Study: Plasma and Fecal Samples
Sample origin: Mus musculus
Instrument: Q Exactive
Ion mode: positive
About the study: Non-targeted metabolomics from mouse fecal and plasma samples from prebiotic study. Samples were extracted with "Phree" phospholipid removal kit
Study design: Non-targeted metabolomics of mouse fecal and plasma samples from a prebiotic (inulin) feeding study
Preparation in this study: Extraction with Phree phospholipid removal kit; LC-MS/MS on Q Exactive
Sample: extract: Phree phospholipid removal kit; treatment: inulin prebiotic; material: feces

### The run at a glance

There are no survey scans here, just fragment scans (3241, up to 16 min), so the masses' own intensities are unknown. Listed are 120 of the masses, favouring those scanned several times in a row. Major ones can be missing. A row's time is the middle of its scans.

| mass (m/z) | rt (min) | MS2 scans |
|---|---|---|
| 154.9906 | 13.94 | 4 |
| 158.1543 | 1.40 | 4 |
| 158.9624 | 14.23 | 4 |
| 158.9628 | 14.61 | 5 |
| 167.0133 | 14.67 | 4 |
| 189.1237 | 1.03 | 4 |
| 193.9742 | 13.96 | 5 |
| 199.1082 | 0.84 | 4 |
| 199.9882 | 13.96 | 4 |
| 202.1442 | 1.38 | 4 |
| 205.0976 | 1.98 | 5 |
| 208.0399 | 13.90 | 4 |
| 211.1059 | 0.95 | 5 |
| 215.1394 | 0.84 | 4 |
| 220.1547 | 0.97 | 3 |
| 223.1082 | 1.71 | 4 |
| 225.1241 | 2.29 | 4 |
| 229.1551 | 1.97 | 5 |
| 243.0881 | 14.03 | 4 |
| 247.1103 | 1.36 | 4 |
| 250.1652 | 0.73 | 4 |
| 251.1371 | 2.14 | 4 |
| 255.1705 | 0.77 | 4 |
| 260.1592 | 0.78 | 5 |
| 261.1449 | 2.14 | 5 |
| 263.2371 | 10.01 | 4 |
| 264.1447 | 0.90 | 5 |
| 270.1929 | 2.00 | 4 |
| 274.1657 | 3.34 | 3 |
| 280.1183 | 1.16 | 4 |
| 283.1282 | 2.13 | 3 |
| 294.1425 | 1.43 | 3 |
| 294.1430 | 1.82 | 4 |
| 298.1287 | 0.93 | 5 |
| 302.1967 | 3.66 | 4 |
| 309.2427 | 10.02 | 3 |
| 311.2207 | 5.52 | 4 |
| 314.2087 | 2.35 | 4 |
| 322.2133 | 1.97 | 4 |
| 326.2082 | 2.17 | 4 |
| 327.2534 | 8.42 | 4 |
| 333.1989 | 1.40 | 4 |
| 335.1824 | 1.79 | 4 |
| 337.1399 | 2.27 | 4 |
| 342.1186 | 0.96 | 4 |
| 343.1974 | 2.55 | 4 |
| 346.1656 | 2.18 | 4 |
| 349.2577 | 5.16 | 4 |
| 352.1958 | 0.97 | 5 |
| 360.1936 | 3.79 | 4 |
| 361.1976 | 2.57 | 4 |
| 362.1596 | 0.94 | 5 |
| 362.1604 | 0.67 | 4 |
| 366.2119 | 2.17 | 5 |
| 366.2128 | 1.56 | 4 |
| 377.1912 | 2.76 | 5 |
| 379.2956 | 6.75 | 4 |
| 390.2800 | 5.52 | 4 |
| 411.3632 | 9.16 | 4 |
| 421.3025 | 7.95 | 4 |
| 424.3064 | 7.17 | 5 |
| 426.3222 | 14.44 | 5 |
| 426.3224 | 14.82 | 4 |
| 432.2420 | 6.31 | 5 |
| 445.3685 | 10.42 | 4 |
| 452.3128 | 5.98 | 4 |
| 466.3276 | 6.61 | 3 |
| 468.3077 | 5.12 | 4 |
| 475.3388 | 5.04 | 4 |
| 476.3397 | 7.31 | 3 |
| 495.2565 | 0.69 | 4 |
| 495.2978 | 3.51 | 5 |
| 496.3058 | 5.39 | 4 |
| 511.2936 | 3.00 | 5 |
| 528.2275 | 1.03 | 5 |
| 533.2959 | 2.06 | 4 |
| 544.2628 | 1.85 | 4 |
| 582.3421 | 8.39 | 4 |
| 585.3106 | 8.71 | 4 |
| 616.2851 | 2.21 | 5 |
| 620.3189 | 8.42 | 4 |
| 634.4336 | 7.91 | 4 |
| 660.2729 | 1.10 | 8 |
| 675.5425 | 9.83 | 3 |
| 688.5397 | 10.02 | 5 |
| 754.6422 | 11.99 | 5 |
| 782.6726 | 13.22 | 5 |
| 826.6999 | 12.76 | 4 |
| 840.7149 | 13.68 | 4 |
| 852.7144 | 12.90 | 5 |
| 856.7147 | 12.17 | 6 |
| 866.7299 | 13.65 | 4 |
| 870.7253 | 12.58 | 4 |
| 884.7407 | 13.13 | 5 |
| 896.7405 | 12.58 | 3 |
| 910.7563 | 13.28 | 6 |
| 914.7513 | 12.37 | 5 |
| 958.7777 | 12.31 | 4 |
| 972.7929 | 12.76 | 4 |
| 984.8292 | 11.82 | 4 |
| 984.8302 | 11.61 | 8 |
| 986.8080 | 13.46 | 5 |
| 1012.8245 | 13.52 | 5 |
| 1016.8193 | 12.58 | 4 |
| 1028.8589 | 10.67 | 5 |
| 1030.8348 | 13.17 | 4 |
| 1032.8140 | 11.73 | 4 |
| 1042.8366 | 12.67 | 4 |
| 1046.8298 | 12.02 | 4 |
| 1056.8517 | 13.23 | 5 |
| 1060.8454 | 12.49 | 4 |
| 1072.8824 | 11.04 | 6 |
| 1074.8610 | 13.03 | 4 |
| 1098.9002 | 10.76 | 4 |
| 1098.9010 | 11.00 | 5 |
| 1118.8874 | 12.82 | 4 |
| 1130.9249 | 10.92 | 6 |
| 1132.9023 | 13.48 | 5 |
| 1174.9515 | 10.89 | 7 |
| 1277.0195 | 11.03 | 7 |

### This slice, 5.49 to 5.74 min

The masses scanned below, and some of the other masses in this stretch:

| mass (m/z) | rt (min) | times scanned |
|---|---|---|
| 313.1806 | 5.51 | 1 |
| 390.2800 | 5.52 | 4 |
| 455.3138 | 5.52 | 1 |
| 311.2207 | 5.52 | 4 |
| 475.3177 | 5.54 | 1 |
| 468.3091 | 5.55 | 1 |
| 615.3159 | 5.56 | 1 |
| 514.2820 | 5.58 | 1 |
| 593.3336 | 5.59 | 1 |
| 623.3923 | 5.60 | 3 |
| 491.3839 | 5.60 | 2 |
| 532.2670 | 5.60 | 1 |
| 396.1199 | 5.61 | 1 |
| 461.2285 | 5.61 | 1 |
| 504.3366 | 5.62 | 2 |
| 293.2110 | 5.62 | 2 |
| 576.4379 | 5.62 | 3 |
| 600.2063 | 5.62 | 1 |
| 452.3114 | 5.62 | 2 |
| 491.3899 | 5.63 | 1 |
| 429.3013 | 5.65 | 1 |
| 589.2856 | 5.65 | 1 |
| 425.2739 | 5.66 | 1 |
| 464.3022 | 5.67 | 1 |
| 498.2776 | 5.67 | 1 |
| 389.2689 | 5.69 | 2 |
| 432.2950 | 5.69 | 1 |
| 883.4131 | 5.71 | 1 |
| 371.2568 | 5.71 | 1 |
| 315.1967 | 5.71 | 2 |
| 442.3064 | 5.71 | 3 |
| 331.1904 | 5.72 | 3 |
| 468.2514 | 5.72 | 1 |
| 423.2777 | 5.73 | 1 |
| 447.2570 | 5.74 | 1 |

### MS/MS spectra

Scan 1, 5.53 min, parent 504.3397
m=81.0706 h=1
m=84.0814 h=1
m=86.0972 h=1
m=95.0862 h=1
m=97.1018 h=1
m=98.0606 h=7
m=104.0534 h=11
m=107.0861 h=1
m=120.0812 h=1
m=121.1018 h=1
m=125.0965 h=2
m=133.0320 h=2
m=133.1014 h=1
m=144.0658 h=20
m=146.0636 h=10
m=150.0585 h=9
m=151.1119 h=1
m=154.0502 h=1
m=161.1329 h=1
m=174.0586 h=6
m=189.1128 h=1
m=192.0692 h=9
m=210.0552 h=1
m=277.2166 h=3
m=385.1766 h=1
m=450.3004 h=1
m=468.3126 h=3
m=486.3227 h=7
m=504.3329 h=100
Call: Fragments with one fitting formula: 154.0502 C7H8NO3+, 144.0658 C6H10NO3+, 125.0965 C8H13O+, 107.0861 C8H11+, 98.0606 C5H8NO+, 97.1018 C7H13+, 95.0862 C7H11+, 81.0706 C6H9+. No formula scored well. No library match.

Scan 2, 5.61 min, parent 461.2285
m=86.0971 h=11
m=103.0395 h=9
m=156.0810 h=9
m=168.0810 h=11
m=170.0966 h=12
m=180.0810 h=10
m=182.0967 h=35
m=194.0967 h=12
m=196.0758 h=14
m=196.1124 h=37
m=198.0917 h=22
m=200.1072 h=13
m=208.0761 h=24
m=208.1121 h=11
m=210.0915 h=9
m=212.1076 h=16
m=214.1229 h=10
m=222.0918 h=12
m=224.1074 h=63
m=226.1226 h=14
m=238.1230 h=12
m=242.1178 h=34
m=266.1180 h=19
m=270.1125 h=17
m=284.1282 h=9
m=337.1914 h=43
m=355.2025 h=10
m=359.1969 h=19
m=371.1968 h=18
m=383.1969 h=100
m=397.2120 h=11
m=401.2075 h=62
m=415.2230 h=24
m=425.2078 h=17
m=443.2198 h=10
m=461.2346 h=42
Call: Ion C24H33N2O7+, likely [M+H]+ of C24H32N2O7; structure open. Estimated probability 0.78.
Peaks: 461.2346: C24H33N2O7+ precursor | 443.2198: C24H31N2O6+ (H2O lost) | 425.2078: C24H29N2O5+ (2 H2O lost) | 415.2230: C23H31N2O5+ (CH2O2 lost) | 401.2075: C22H29N2O5+ (C2H4O2 lost) | 397.2120: C23H29N2O4+ (CH2O2 + H2O lost) | 383.1969: C22H27N2O4+ (C2H6O3 lost) | 371.1968: C21H27N2O4+ (C3H6O3 lost) | 359.1969: C20H27N2O4+ | 355.2025: C21H27N2O3+ | 337.1914: C21H25N2O2+ | 284.1282: C17H18NO3+ | 270.1125: C16H16NO3+ | 266.1180: C17H16NO2+ | 242.1178: C15H16NO2+ | 238.1230: C16H16NO+ | 226.1226: C15H16NO+ | 224.1074: C15H14NO+ | 222.0918: C15H12NO+ | 214.1229: C14H16NO+ | 212.1076: C14H14NO+ | 210.0915: C14H12NO+ | 208.1121: C15H14N+ | 208.0761: C14H10NO+ | 200.1072: C13H14NO+ | 198.0917: C13H12NO+ | 196.1124: C14H14N+ | 196.0758: C13H10NO+ | 194.0967: C14H12N+ | 182.0967: C13H12N+ | 180.0810: C13H10N+ | 170.0966: C12H12N+ | 168.0810: C12H10N+ | 156.0810: C11H10N+ | 103.0395: C4H7O3+ | 86.0971: C5H12N+

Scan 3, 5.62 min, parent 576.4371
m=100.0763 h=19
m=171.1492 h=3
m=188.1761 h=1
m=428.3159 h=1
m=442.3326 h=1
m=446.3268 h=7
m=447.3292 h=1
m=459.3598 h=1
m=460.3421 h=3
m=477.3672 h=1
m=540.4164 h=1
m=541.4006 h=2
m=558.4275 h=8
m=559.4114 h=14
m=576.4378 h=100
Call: Ion C33H58N3O5+, likely [M+H]+ of C33H57N3O5; structure open. Estimated probability 0.93. Class: Steroids and steroid derivatives.
Peaks: 576.4378: C33H58N3O5+ precursor | 559.4114: C33H55N2O5+ (NH3 lost) | 558.4275: C33H56N3O4+ (H2O lost) | 541.4006: C33H53N2O4+ (H2O + NH3 lost) | 540.4164: C33H54N3O3+ (2 H2O lost) | 460.3421: C28H46NO4+ | 459.3598: C28H47N2O3+ | 446.3268: C27H44NO4+ | 442.3326: C28H44NO3+ | 428.3159: C27H42NO3+ | 188.1761: C9H22N3O+ | 171.1492: C9H19N2O+ | 100.0763: C5H10NO+
Candidates for C33H57N3O5 [M+H]+, with the chance of each: CC(=O)NCCCCNCCCNC(=O)CCC(C)C1CCC2C3C(=O)CC4CC(O)CCC4(C)C3CC(O)C12C (in silico), p=0.07 | CC(=O)NCCCCNCCCNC(=O)CCC(C)C1CCC2C3C(=O)C(O)C4CC(O)CCC4(C)C3CCC12C (in silico), p=0.03 | CC(=O)NCCCNCCCCNC(=O)CCC(C)C1CCC2C3C(=O)CC4CC(O)CCC4(C)C3CC(O)C12C (in silico), p=0.03 | other, p=0.87

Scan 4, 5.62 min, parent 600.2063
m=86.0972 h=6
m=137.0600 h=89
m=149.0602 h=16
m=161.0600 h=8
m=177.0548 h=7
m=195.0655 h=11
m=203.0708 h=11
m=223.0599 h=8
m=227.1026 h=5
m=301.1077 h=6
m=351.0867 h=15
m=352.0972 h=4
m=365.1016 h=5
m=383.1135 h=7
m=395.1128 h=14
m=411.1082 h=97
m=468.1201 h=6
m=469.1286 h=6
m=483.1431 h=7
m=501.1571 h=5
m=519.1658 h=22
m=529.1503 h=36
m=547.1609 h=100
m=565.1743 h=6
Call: Ion C30H34NO12+, likely [M+NH4]+ of C30H30O12; structure open. Estimated probability 0.92.
Peaks: 565.1743: C30H29O11+ (H2O + NH3 lost) | 547.1609: C30H27O10+ (2 H2O + NH3 lost) | 529.1503: C30H25O9+ | 519.1658: C29H27O9+ | 501.1571: C29H25O8+ | 483.1431: C29H23O7+ | 469.1286: C28H21O7+ | 411.1082: C22H19O8+ | 395.1128: C22H19O7+ | 383.1135: C21H19O7+ | 365.1016: C21H17O6+ | 351.0867: C20H15O6+ | 301.1077: C17H17O5+ | 223.0599: C11H11O5+ | 203.0708: C12H11O3+ | 195.0655: C10H11O4+ | 177.0548: C10H9O3+ | 161.0600: C10H9O2+ | 149.0602: C9H9O2+ | 137.0600: C8H9O2+

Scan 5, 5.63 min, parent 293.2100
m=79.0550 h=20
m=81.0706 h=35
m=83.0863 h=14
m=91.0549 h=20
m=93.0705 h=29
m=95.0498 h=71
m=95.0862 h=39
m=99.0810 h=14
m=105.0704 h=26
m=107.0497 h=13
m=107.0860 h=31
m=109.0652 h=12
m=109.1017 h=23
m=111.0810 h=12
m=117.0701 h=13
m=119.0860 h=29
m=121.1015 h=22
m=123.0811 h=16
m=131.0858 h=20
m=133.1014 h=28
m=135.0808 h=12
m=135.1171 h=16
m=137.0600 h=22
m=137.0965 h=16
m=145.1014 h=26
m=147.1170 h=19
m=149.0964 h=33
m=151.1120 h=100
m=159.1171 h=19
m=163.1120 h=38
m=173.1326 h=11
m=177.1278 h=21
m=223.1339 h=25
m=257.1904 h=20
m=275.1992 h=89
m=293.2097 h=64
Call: Losses from the precursor: H2O to 275.1992. Fragments with one fitting formula: 173.1326 C13H17+, 159.1171 C12H15+, 151.1120 C10H15O+, 149.0964 C10H13O+, 147.1170 C11H15+, 145.1014 C11H13+, 137.0965 C9H13O+, 135.1171 C10H15+, 135.0808 C9H11O+, 133.1014 C10H13+, 131.0858 C10H11+, 123.0811 C8H11O+, 121.1015 C9H13+, 119.0860 C9H11+, 117.0701 C9H9+, 111.0810 C7H11O+, 109.1017 C8H13+, 109.0652 C7H9O+, 107.0860 C8H11+, 107.0497 C7H7O+, 105.0704 C8H9+, 99.0810 C6H11O+, 95.0862 C7H11+, 95.0498 C6H7O+, 93.0705 C7H9+, 91.0549 C7H7+, 83.0863 C6H11+, 81.0706 C6H9+, 79.0550 C6H7+. No formula scored well. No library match.

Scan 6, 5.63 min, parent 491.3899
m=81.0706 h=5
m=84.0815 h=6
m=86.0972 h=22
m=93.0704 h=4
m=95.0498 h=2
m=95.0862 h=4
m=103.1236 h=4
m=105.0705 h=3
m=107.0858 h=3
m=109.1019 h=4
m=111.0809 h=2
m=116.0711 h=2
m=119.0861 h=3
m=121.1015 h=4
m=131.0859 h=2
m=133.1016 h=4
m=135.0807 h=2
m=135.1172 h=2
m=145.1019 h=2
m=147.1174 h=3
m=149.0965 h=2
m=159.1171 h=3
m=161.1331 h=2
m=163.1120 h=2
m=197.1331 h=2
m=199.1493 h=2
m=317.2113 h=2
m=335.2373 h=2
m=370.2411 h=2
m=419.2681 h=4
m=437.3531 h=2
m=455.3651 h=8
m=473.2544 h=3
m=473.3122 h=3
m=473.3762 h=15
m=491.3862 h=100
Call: Fragments with one fitting formula: 161.1331 C12H17+, 159.1171 C12H15+, 149.0965 C10H13O+, 147.1174 C11H15+, 145.1019 C11H13+, 135.1172 C10H15+, 135.0807 C9H11O+, 133.1016 C10H13+, 131.0859 C10H11+, 121.1015 C9H13+, 119.0861 C9H11+, 116.0711 C5H10NO2+, 111.0809 C7H11O+, 109.1019 C8H13+, 107.0858 C8H11+, 105.0705 C8H9+, 103.1236 C5H15N2+, 95.0862 C7H11+, 95.0498 C6H7O+, 93.0704 C7H9+, 86.0972 C5H12N+, 84.0815 C5H10N+, 81.0706 C6H9+. No formula scored well. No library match.

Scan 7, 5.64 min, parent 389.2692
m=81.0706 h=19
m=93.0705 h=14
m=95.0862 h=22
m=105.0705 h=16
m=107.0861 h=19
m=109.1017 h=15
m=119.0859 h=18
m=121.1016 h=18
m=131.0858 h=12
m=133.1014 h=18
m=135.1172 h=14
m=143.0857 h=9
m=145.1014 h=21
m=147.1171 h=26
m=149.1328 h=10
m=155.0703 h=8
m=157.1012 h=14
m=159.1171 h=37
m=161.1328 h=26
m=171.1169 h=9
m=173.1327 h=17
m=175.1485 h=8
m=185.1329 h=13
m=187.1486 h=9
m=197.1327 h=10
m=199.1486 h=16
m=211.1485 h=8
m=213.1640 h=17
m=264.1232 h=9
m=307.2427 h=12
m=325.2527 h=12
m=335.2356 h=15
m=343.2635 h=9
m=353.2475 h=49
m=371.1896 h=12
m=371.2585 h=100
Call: Composition C24H37O4+; not identified further. Estimated probability 0.98. Class: Steroids and steroid derivatives. A better scan would help confirm this.
Peaks: 371.2585: C24H35O3+ (H2O lost) | 353.2475: C24H33O2+ (2 H2O lost) | 343.2635: C23H35O2+ (CH2O2 lost) | 325.2527: C23H33O+ (CH2O2 + H2O lost) | 307.2427: C23H31+ | 213.1640: C16H21+ | 211.1485: C16H19+ | 199.1486: C15H19+ | 197.1327: C15H17+ | 187.1486: C14H19+ | 185.1329: C14H17+ | 175.1485: C13H19+ | 173.1327: C13H17+ | 171.1169: C13H15+ | 161.1328: C12H17+ | 159.1171: C12H15+ | 157.1012: C12H13+ | 155.0703: C8H11O3+ | 149.1328: C11H17+ | 147.1171: C11H15+ | 145.1014: C11H13+ | 143.0857: C11H11+ | 135.1172: C10H15+ | 133.1014: C10H13+ | 131.0858: C10H11+ | 121.1016: C9H13+ | 119.0859: C9H11+ | 109.1017: C8H13+ | 107.0861: C8H11+ | 105.0705: C8H9+ | 95.0862: C7H11+ | 93.0705: C7H9+ | 81.0706: C6H9+

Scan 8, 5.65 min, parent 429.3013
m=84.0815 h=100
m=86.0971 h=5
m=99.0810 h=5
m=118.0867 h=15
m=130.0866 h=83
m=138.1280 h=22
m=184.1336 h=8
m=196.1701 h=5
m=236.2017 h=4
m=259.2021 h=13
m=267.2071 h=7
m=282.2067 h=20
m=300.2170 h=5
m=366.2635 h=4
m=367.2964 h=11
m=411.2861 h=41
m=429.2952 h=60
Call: Fragments with one fitting formula: 138.1280 C9H16N+, 130.0866 C6H12NO2+, 118.0867 C5H12NO2+, 84.0815 C5H10N+. No formula scored well. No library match.

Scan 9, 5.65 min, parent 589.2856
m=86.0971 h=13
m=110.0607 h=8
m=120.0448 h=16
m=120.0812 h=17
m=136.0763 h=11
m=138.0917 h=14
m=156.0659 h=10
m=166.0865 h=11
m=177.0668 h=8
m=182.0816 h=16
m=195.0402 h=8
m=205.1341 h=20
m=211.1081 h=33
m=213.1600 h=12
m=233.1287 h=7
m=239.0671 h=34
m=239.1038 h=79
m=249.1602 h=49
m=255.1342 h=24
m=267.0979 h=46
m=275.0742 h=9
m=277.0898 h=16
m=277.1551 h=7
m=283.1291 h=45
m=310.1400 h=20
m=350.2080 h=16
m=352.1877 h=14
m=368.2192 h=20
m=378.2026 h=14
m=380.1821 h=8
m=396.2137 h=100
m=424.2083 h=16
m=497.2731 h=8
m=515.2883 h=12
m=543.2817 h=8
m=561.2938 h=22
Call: Best ion formula, uncertain: C29H41N4O9+. Estimated probability 0.50.
Peaks: 561.2938: C28H41N4O8+ (CO lost) | 543.2817: C28H39N4O7+ (CH2O2 lost) | 515.2883: C27H39N4O6+ (C2H2O3 lost) | 424.2083: C20H30N3O7+ | 396.2137: C19H30N3O6+ | 380.1821: C18H26N3O6+ | 378.2026: C19H28N3O5+ | 368.2192: C18H30N3O5+ | 352.1877: C17H26N3O5+ | 350.2080: C18H28N3O4+ | 310.1400: C14H20N3O5+ | 283.1291: C13H19N2O5+ | 277.1551: C15H21N2O3+ | 267.0979: C12H15N2O5+ | 255.1342: C12H19N2O4+ | 249.1602: C14H21N2O2+ | 239.1038: C11H15N2O4+ | 239.0671: C10H11N2O5+ | 233.1287: C13H17N2O2+ | 213.1600: C11H21N2O2+ | 211.1081: C10H15N2O3+ | 205.1341: C12H17N2O+ | 195.0402: C8H7N2O4+ | 182.0816: C9H12NO3+ | 177.0668: C9H9N2O2+ | 166.0865: C9H12NO2+ | 156.0659: C7H10NO3+ | 138.0917: C8H12NO+ | 136.0763: C8H10NO+ | 120.0812: C8H10N+ | 120.0448: C7H6NO+ | 110.0607: C6H8NO+ | 86.0971: C5H12N+

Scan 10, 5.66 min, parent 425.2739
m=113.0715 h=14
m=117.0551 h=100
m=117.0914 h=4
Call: Best ion formula, uncertain: C20H41O9+. A better scan would help confirm this. Estimated probability 0.69.
Peaks: 117.0914: C6H13O2+ | 117.0551: C5H9O3+

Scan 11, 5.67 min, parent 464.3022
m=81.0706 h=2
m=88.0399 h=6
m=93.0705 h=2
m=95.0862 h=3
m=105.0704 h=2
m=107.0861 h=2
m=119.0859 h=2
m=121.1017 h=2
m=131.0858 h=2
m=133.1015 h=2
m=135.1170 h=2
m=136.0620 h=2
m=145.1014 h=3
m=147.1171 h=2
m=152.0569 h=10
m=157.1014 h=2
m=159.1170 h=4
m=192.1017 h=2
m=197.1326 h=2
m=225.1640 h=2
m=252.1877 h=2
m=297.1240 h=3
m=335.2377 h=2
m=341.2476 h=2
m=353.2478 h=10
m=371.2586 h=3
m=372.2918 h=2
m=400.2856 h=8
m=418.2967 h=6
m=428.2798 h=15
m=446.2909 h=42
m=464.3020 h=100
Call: Ion C26H42NO6+, likely [M+H]+ of C26H41NO6; structure open. Estimated probability 0.80. Class: Steroids and steroid derivatives.
Peaks: 464.3020: C26H42NO6+ precursor | 446.2909: C26H40NO5+ (H2O lost) | 428.2798: C26H38NO4+ (2 H2O lost) | 418.2967: C25H40NO4+ (CH2O2 lost) | 400.2856: C25H38NO3+ (CH2O2 + H2O lost) | 372.2918: C24H38NO2+ (C2H4O4 lost) | 371.2586: C24H35O3+ (C2H7NO3 lost) | 353.2478: C24H33O2+ | 341.2476: C23H33O2+ | 335.2377: C24H31O+ | 225.1640: C17H21+ | 197.1326: C15H17+ | 192.1017: C11H14NO2+ | 159.1170: C12H15+ | 157.1014: C12H13+ | 147.1171: C11H15+ | 145.1014: C11H13+ | 135.1170: C10H15+ | 133.1015: C10H13+ | 131.0858: C10H11+ | 121.1017: C9H13+ | 119.0859: C9H11+ | 107.0861: C8H11+ | 105.0704: C8H9+ | 95.0862: C7H11+ | 93.0705: C7H9+ | 88.0399: C3H6NO2+ | 81.0706: C6H9+

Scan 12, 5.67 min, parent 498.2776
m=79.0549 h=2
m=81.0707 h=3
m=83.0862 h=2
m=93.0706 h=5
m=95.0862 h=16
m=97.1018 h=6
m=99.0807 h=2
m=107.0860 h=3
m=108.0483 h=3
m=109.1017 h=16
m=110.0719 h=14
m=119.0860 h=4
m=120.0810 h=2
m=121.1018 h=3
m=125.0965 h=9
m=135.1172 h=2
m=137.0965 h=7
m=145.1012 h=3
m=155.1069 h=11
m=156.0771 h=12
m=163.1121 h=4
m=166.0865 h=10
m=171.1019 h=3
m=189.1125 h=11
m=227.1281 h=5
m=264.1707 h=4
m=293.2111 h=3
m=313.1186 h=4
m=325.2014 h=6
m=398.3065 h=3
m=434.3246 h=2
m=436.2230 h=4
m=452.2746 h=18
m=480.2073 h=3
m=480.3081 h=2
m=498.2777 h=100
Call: Fragments with one fitting formula: 171.1019 C9H15O3+, 163.1121 C11H15O+, 156.0771 C6H10N3O2+, 155.1069 C9H15O2+, 145.1012 C11H13+, 137.0965 C9H13O+, 135.1172 C10H15+, 125.0965 C8H13O+, 121.1018 C9H13+, 120.0810 C8H10N+, 119.0860 C9H11+, 109.1017 C8H13+, 107.0860 C8H11+, 99.0807 C6H11O+, 97.1018 C7H13+, 95.0862 C7H11+, 93.0706 C7H9+, 83.0862 C6H11+, 81.0707 C6H9+, 79.0549 C6H7+. Ranked ion formulas (unconfirmed): C19H40N5O10+, score 0.38. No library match.

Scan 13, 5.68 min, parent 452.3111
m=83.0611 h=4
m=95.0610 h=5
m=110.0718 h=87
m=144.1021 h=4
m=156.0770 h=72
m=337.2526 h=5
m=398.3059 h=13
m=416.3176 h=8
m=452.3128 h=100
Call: Ion C24H42N3O5+, likely [M+H]+ of C24H41N3O5; structure open. A better scan would help confirm this. Estimated probability 0.74.
Peaks: 452.3128: C24H42N3O5+ precursor | 156.0770: C6H10N3O2+ | 144.1021: C7H14NO2+ | 110.0718: C5H8N3+ | 95.0610: C5H7N2+ | 83.0611: C4H7N2+
Candidates for C24H41N3O5 [M+H]+, with the chance of each: O=C(O)CCCCCCCCCCCCCCCCC(=O)NC(Cc1cnc[nH]1)C(=O)O (in silico), p=0.06 | O=C(CCCCCCCC1OC1CCCCCCCCO)NC(Cc1cnc[nH]1)C(=O)O (in silico), p=0.05 | other, p=0.89

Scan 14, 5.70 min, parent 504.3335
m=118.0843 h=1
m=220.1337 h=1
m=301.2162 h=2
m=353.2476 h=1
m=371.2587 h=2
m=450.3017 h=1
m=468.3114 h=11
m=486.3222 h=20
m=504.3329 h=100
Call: Ion C29H46NO6+, likely [M+H]+ of C29H45NO6; structure open. Estimated probability 0.71. Class: Steroids and steroid derivatives.
Peaks: 504.3329: C29H46NO6+ precursor | 486.3222: C29H44NO5+ (H2O lost) | 468.3114: C29H42NO4+ (2 H2O lost) | 450.3017: C29H40NO3+ (3 H2O lost) | 371.2587: C24H35O3+ | 353.2476: C24H33O2+ | 301.2162: C20H29O2+ | 220.1337: C13H18NO2+

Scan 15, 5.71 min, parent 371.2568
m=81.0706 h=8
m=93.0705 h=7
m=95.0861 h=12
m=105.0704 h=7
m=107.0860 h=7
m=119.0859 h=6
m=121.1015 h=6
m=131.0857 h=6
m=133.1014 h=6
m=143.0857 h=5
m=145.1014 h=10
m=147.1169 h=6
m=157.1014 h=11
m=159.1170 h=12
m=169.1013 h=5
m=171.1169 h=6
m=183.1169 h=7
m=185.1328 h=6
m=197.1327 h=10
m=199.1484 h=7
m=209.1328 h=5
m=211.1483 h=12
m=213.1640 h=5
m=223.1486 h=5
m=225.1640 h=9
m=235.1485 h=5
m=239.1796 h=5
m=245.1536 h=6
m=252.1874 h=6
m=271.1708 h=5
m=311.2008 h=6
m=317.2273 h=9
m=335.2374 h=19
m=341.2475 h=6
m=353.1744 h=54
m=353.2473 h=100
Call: Losses from the precursor: H2O to 353.2473. Fragments with one fitting formula: 171.1169 C13H15+, 169.1013 C13H13+, 159.1170 C12H15+, 157.1014 C12H13+, 147.1169 C11H15+, 145.1014 C11H13+, 143.0857 C11H11+, 133.1014 C10H13+, 131.0857 C10H11+, 121.1015 C9H13+, 119.0859 C9H11+, 107.0860 C8H11+, 105.0704 C8H9+, 95.0861 C7H11+, 93.0705 C7H9+, 81.0706 C6H9+. No formula scored well. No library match.

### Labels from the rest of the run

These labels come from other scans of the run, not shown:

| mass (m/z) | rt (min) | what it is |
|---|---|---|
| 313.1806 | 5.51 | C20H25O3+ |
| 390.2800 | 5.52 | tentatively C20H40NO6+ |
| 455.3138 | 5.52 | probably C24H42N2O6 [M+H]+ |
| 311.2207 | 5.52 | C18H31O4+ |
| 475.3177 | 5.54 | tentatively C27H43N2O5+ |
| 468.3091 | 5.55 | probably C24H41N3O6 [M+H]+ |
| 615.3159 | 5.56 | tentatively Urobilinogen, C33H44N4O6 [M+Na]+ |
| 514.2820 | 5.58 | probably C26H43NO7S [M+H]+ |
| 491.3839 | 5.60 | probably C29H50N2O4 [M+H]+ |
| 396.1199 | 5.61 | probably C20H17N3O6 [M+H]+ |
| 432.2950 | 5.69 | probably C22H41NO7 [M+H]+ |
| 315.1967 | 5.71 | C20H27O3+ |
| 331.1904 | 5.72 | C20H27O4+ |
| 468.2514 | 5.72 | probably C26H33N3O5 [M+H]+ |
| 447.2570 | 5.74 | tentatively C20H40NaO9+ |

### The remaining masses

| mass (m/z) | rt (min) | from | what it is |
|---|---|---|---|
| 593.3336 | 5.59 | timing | probably [M+H]+ of the molecule that gives 615.3159 (tentatively Urobilinogen) |
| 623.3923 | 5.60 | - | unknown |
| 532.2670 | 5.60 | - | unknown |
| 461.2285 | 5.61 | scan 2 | probably C24H32N2O7 [M+H]+ |
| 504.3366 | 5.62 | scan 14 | probably C29H45NO6 [M+H]+ |
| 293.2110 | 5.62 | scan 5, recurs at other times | unknown (perhaps background, or a peak's tail) |
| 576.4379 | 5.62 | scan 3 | probably C33H57N3O5 [M+H]+ |
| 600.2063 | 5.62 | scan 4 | probably C30H30O12 [M+NH4]+ |
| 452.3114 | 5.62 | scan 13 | probably C24H41N3O5 [M+H]+ |
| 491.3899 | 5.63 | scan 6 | unknown |
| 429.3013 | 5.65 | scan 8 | unknown |
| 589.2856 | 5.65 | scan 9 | tentatively C29H41N4O9+ |
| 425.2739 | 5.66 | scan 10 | tentatively C20H41O9+ |
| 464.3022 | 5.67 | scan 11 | probably C26H41NO6 [M+H]+ |
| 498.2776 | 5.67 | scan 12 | unknown |
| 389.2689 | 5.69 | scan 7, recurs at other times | probably C24H37O4+ (perhaps background, or a peak's tail) |
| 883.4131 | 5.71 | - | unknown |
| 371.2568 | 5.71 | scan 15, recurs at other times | unknown (perhaps background, or a peak's tail) |
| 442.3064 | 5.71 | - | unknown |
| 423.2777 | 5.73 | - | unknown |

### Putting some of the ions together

- At 5.56 min, 2 masses probably come from one molecule, tentatively Urobilinogen (C33H44N4O6): 615.3159 [M+Na]+ and 593.3336 [M+H]+.